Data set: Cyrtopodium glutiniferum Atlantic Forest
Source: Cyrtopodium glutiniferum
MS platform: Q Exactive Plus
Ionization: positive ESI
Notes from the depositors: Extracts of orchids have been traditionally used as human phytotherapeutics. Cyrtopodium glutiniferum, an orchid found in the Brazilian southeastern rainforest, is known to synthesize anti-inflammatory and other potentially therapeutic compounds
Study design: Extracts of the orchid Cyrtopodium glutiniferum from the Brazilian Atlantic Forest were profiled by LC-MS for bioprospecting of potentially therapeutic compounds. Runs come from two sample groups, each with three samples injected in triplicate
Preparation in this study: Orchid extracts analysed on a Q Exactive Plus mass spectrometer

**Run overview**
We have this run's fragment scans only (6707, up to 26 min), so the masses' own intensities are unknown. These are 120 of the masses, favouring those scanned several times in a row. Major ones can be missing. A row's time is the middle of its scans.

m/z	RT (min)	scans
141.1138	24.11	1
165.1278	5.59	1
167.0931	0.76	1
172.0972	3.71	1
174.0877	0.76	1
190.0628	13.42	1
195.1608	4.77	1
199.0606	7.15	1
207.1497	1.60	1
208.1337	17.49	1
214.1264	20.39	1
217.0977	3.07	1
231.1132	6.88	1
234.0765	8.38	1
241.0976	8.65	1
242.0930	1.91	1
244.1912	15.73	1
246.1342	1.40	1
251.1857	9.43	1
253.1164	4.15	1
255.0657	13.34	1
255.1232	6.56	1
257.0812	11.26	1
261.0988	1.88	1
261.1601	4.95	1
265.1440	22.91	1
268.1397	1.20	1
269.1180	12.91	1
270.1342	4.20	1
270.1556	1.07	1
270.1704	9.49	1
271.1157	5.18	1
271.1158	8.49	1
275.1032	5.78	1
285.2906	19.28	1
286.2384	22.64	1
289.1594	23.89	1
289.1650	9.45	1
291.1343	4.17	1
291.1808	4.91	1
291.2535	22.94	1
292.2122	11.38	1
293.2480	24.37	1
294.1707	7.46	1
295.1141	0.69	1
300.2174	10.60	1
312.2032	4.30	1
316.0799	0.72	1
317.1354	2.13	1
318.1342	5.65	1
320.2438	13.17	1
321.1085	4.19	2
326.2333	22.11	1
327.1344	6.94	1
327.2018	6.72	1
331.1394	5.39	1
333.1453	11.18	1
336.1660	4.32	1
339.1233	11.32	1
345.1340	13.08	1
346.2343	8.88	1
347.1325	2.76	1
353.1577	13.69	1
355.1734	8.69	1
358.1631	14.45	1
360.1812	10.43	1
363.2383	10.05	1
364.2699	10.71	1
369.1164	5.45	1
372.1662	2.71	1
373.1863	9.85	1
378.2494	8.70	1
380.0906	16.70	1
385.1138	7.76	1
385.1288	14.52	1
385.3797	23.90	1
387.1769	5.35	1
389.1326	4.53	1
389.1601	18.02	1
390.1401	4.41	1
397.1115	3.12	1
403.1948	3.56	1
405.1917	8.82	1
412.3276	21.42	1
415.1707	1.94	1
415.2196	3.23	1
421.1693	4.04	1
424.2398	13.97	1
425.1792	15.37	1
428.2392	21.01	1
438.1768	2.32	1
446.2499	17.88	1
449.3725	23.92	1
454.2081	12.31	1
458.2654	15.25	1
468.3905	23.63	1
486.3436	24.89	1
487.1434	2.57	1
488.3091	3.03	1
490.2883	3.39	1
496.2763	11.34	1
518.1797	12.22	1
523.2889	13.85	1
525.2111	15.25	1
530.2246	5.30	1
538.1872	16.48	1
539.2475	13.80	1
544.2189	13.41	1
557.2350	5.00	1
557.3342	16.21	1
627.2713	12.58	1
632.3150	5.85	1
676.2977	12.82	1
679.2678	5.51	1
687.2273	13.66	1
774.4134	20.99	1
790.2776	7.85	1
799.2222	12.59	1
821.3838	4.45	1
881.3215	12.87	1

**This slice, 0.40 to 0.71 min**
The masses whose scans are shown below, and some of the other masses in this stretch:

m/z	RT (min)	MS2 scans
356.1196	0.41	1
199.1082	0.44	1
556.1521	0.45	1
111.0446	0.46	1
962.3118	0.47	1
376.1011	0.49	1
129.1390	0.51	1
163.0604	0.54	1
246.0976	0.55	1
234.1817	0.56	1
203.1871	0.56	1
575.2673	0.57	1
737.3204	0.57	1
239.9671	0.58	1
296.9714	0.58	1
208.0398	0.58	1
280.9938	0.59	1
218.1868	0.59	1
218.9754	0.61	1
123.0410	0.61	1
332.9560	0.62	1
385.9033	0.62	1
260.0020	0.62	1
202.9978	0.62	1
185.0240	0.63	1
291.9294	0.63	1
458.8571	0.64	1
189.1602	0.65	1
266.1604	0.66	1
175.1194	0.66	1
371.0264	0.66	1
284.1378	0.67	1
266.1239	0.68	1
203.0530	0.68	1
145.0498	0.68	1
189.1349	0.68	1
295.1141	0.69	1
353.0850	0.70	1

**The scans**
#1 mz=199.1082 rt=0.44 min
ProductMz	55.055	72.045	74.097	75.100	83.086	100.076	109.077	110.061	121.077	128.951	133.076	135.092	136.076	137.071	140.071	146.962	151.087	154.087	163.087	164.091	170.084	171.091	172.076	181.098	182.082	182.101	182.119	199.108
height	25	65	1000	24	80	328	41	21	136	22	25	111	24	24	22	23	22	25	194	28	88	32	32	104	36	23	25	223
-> Tentatively 2-Methyl-3-(2',3',4'-trihydroxybutyl)pyrazine, Cc1nccnc1CC(O)C(O)CO (C9H14N2O3, [M+H]+).
Peaks:
72.045 C3H6NO+ loss of C6H9NO2
74.097 C4H12N+ loss of C5H3NO3
83.086 C6H11+ loss of C3H4N2O3
100.076 C5H10NO+ loss of C4H5NO2
109.077 C6H9N2+ loss of C3H6O3
121.077 C7H9N2+ loss of C2H6O3
135.092 C8H11N2+ loss of CH2O2 + H2O
163.087 C9H11N2O+ loss of 2 H2O
181.098 C9H13N2O2+ loss of H2O
199.108 precursor
Structure candidates for C9H14N2O3 [M+H]+, most likely first:
2-Methyl-3-(2',3',4'-trihydroxybutyl)pyrazine, Cc1nccnc1CC(O)C(O)CO, p=0.53
4-(6-methylpyrazin-2-yl)butane-1,2,3-triol, Cc1cncc(CC(O)C(O)CO)n1, p=0.09
other, p=0.38

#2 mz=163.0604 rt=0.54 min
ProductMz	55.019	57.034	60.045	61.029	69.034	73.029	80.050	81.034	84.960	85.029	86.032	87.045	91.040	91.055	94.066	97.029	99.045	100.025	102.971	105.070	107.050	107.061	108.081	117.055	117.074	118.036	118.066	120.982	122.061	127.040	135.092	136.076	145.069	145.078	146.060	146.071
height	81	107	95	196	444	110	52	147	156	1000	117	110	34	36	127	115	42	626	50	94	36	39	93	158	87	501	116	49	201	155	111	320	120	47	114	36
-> Ion formula C6H11O5+; adduct and structure open.
Peaks:
55.019 C3H3O+ loss of C3H8O4
57.034 C3H5O+ loss of C3H6O4
61.029 C2H5O2+ loss of C4H6O3
69.034 C4H5O+ loss of C2H6O4
73.029 C3H5O2+ loss of C3H6O3
81.034 C5H5O+
85.029 C4H5O2+ loss of C2H6O3
87.045 C4H7O2+ loss of C2H4O3
97.029 C5H5O2+
99.045 C5H7O2+ loss of CH2O2 + H2O
117.055 C5H9O3+ loss of CH2O2
127.040 C6H7O3+ loss of 2 H2O

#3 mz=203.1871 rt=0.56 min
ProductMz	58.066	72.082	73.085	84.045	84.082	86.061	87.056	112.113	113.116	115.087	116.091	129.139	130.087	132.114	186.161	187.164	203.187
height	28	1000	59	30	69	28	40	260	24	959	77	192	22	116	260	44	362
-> C9H23N4O+; most likely C9H22N4O as [M+H]+. No structure assigned. Likely class: Carboxylic acids and derivatives.
Peaks:
72.082 C4H10N+ loss of C5H13N3O
84.082 C5H10N+ loss of C4H13N3O
112.113 C7H14N+ loss of C2H9N3O
115.087 C5H11N2O+ loss of C4H12N2
129.139 C7H17N2+ loss of C2H6N2O
132.114 C5H14N3O+ loss of C4H9N
186.161 C9H20N3O+ loss of NH3
203.187 precursor
Structure candidates for C9H22N4O [M+H]+, most likely first:
NCCCCNCCCNC(=O)CN (in silico), p=0.22
other, p=0.78

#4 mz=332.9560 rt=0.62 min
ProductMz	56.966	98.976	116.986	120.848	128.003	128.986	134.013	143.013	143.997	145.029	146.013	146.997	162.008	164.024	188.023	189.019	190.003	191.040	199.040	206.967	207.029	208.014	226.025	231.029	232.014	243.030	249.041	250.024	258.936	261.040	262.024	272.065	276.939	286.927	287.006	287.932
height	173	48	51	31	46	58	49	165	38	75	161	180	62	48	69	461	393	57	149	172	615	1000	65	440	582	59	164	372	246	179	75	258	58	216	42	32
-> Likely metal adduct ion.

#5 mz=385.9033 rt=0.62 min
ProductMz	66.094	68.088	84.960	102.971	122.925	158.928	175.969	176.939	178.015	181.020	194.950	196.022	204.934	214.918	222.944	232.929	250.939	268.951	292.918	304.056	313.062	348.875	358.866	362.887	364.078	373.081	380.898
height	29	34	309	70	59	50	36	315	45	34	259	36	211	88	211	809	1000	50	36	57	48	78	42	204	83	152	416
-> Likely inorganic or metal-containing ion.

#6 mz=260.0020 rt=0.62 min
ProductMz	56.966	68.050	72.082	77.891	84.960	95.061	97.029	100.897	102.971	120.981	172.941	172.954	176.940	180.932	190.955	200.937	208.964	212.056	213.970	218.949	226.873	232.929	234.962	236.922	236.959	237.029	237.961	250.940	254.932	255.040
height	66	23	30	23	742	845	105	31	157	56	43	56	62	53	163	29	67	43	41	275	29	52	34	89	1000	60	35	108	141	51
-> Likely inorganic or metal-containing ion.

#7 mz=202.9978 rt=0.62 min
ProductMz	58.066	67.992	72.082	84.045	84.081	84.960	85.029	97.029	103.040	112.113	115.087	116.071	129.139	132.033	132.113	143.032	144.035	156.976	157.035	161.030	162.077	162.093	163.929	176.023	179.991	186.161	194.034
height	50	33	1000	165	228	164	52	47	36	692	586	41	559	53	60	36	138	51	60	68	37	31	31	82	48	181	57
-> Unassigned.

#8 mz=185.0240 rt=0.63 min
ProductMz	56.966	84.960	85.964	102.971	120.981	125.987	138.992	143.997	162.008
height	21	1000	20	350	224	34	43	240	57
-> Likely calcium adduct ion: CaC5H9N2O3+.

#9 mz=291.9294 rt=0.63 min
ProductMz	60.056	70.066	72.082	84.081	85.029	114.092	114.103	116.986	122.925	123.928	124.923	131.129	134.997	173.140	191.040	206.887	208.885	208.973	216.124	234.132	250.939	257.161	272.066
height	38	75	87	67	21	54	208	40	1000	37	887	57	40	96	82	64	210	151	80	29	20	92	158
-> Fragments with one fitting formula: 84.081 C5H10N+, 72.082 C4H10N+, 70.066 C4H8N+.

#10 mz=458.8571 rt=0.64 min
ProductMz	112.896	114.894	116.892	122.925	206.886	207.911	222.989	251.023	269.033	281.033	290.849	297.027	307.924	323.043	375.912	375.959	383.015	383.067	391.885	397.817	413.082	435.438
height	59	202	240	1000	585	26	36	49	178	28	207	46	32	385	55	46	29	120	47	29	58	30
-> Likely inorganic or metal-containing ion. A better scan would help confirm this.

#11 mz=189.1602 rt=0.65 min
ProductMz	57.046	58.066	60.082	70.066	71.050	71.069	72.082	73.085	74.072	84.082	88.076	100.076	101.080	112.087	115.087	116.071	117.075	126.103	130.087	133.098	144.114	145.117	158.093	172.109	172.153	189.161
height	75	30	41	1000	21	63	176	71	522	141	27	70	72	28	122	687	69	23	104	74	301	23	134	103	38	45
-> Ion formula C9H21N2O2+; adduct and structure open. Likely class: Carboxylic acids and derivatives.
Peaks:
57.046 C2H5N2+ loss of C7H16O2
60.082 C3H10N+ loss of C6H11NO2
70.066 C4H8N+ loss of C5H13NO2
72.082 C4H10N+ loss of C5H11NO2
84.082 C5H10N+ loss of C4H11NO2
100.076 C5H10NO+ loss of C4H11NO
115.087 C5H11N2O+ loss of C4H10O
116.071 C5H10NO2+ loss of C4H11N
130.087 C6H12NO2+ loss of C3H9N
133.098 C5H13N2O2+ loss of C4H8
189.161 precursor

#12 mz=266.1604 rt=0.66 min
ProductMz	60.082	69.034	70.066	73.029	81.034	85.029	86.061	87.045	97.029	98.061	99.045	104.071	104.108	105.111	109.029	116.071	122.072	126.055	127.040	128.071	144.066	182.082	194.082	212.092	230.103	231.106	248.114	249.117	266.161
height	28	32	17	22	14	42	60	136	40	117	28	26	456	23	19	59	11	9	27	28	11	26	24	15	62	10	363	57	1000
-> [M]+ of C11H24NO6; a weak lead is C[N+](C)(C)CCOC1OC(CO)C(O)C(O)C1O or something close to it. Likely class: Organooxygen compounds.
Peaks:
60.082 C3H10N+
69.034 C4H5O+
73.029 C3H5O2+ loss of C8H19NO4
85.029 C4H5O2+
86.061 C4H8NO+ loss of C7H16O5
87.045 C4H7O2+ loss of C7H17NO4
97.029 C5H5O2+
98.061 C5H8NO+
99.045 C5H7O2+
104.071 C4H10NO2+ loss of C7H14O4
104.108 C5H14NO+ loss of C6H10O5
109.029 C6H5O2+
116.071 C5H10NO2+ loss of C6H14O4
127.040 C6H7O3+
128.071 C6H10NO2+
182.082 C9H12NO3+
266.161 precursor

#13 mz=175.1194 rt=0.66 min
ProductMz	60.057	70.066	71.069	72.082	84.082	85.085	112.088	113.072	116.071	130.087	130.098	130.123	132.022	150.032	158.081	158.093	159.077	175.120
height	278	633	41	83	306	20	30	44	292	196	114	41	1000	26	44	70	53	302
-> [M+H]+ of C6H14N4O2, probably Arginine, NC(N)=NCCCC(N)C(=O)O. Likely class: Carboxylic acids and derivatives.
Peaks:
70.066 C4H8N+ loss of C2H7N3O2
72.082 C4H10N+ loss of C2H5N3O2
84.082 C5H10N+ loss of CH5N3O2
113.072 C5H9N2O+ loss of CH6N2O
116.071 C5H10NO2+ loss of CH5N3
130.098 C5H12N3O+ loss of CH3NO
158.093 C6H12N3O2+ loss of NH3
175.120 precursor
Structure candidates for C6H14N4O2 [M+H]+, most likely first:
Arginine, NC(N)=NCCCC(N)C(=O)O, p=0.90
other, p=0.10

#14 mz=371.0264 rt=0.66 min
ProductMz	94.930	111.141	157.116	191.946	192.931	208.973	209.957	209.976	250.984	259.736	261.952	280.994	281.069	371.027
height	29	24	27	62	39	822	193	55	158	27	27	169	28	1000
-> Likely inorganic or metal-containing ion.

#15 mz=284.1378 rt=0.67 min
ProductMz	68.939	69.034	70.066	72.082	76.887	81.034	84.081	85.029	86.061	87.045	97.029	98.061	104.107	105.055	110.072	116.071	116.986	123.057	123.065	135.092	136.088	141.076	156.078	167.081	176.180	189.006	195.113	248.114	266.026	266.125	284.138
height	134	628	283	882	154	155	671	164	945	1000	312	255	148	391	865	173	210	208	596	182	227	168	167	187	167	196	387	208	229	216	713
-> Fragments with one fitting formula: 156.078 C6H10N3O2+, 136.088 C7H10N3+, 110.072 C5H8N3+, 105.055 C4H9O3+, 104.107 C5H14NO+, 98.061 C5H8NO+, 97.029 C5H5O2+, 87.045 C4H7O2+, 86.061 C4H8NO+, 85.029 C4H5O2+, 84.081 C5H10N+, 81.034 C5H5O+, 72.082 C4H10N+, 70.066 C4H8N+, 69.034 C4H5O+. Commonly read as 110.072 (histidine immonium), 84.081 (lysine or pipecolate immonium), 70.066 (proline immonium), though other structures fit.

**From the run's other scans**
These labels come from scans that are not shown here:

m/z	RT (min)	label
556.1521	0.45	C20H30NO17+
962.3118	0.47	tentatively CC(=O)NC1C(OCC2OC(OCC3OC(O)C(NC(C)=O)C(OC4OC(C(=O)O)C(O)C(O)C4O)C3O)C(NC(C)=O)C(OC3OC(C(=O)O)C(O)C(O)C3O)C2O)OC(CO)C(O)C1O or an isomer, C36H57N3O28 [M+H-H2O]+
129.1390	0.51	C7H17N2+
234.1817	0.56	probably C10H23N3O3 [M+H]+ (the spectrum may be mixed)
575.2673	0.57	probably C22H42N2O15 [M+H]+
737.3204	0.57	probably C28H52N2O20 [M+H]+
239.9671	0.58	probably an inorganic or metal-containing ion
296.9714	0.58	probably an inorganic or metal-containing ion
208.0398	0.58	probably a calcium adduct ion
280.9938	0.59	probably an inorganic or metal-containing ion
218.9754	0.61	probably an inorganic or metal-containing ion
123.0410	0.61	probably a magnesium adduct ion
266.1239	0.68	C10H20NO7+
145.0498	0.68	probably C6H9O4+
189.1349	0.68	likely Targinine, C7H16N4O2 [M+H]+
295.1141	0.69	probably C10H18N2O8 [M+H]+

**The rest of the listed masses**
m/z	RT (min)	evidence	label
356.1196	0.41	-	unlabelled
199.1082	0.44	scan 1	tentatively 2-Methyl-3-(2',3',4'-trihydroxybutyl)pyrazine, C9H14N2O3 [M+H]+
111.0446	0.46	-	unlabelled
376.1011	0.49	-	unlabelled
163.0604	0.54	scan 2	C6H11O5+
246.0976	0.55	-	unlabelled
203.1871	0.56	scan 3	probably C9H22N4O [M+H]+
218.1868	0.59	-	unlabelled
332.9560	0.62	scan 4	probably a metal adduct ion
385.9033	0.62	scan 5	probably an inorganic or metal-containing ion
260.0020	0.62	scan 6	probably an inorganic or metal-containing ion
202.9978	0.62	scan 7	unlabelled
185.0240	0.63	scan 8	probably a calcium adduct ion
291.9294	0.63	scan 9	unlabelled
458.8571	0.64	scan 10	probably an inorganic or metal-containing ion
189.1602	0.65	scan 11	C9H21N2O2+
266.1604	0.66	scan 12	tentatively C[N+](C)(C)CCOC1OC(CO)C(O)C(O)C1O or an isomer, C11H24NO6 [M]+
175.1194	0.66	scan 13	likely Arginine, C6H14N4O2 [M+H]+
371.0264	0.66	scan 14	probably an inorganic or metal-containing ion
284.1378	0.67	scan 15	unlabelled
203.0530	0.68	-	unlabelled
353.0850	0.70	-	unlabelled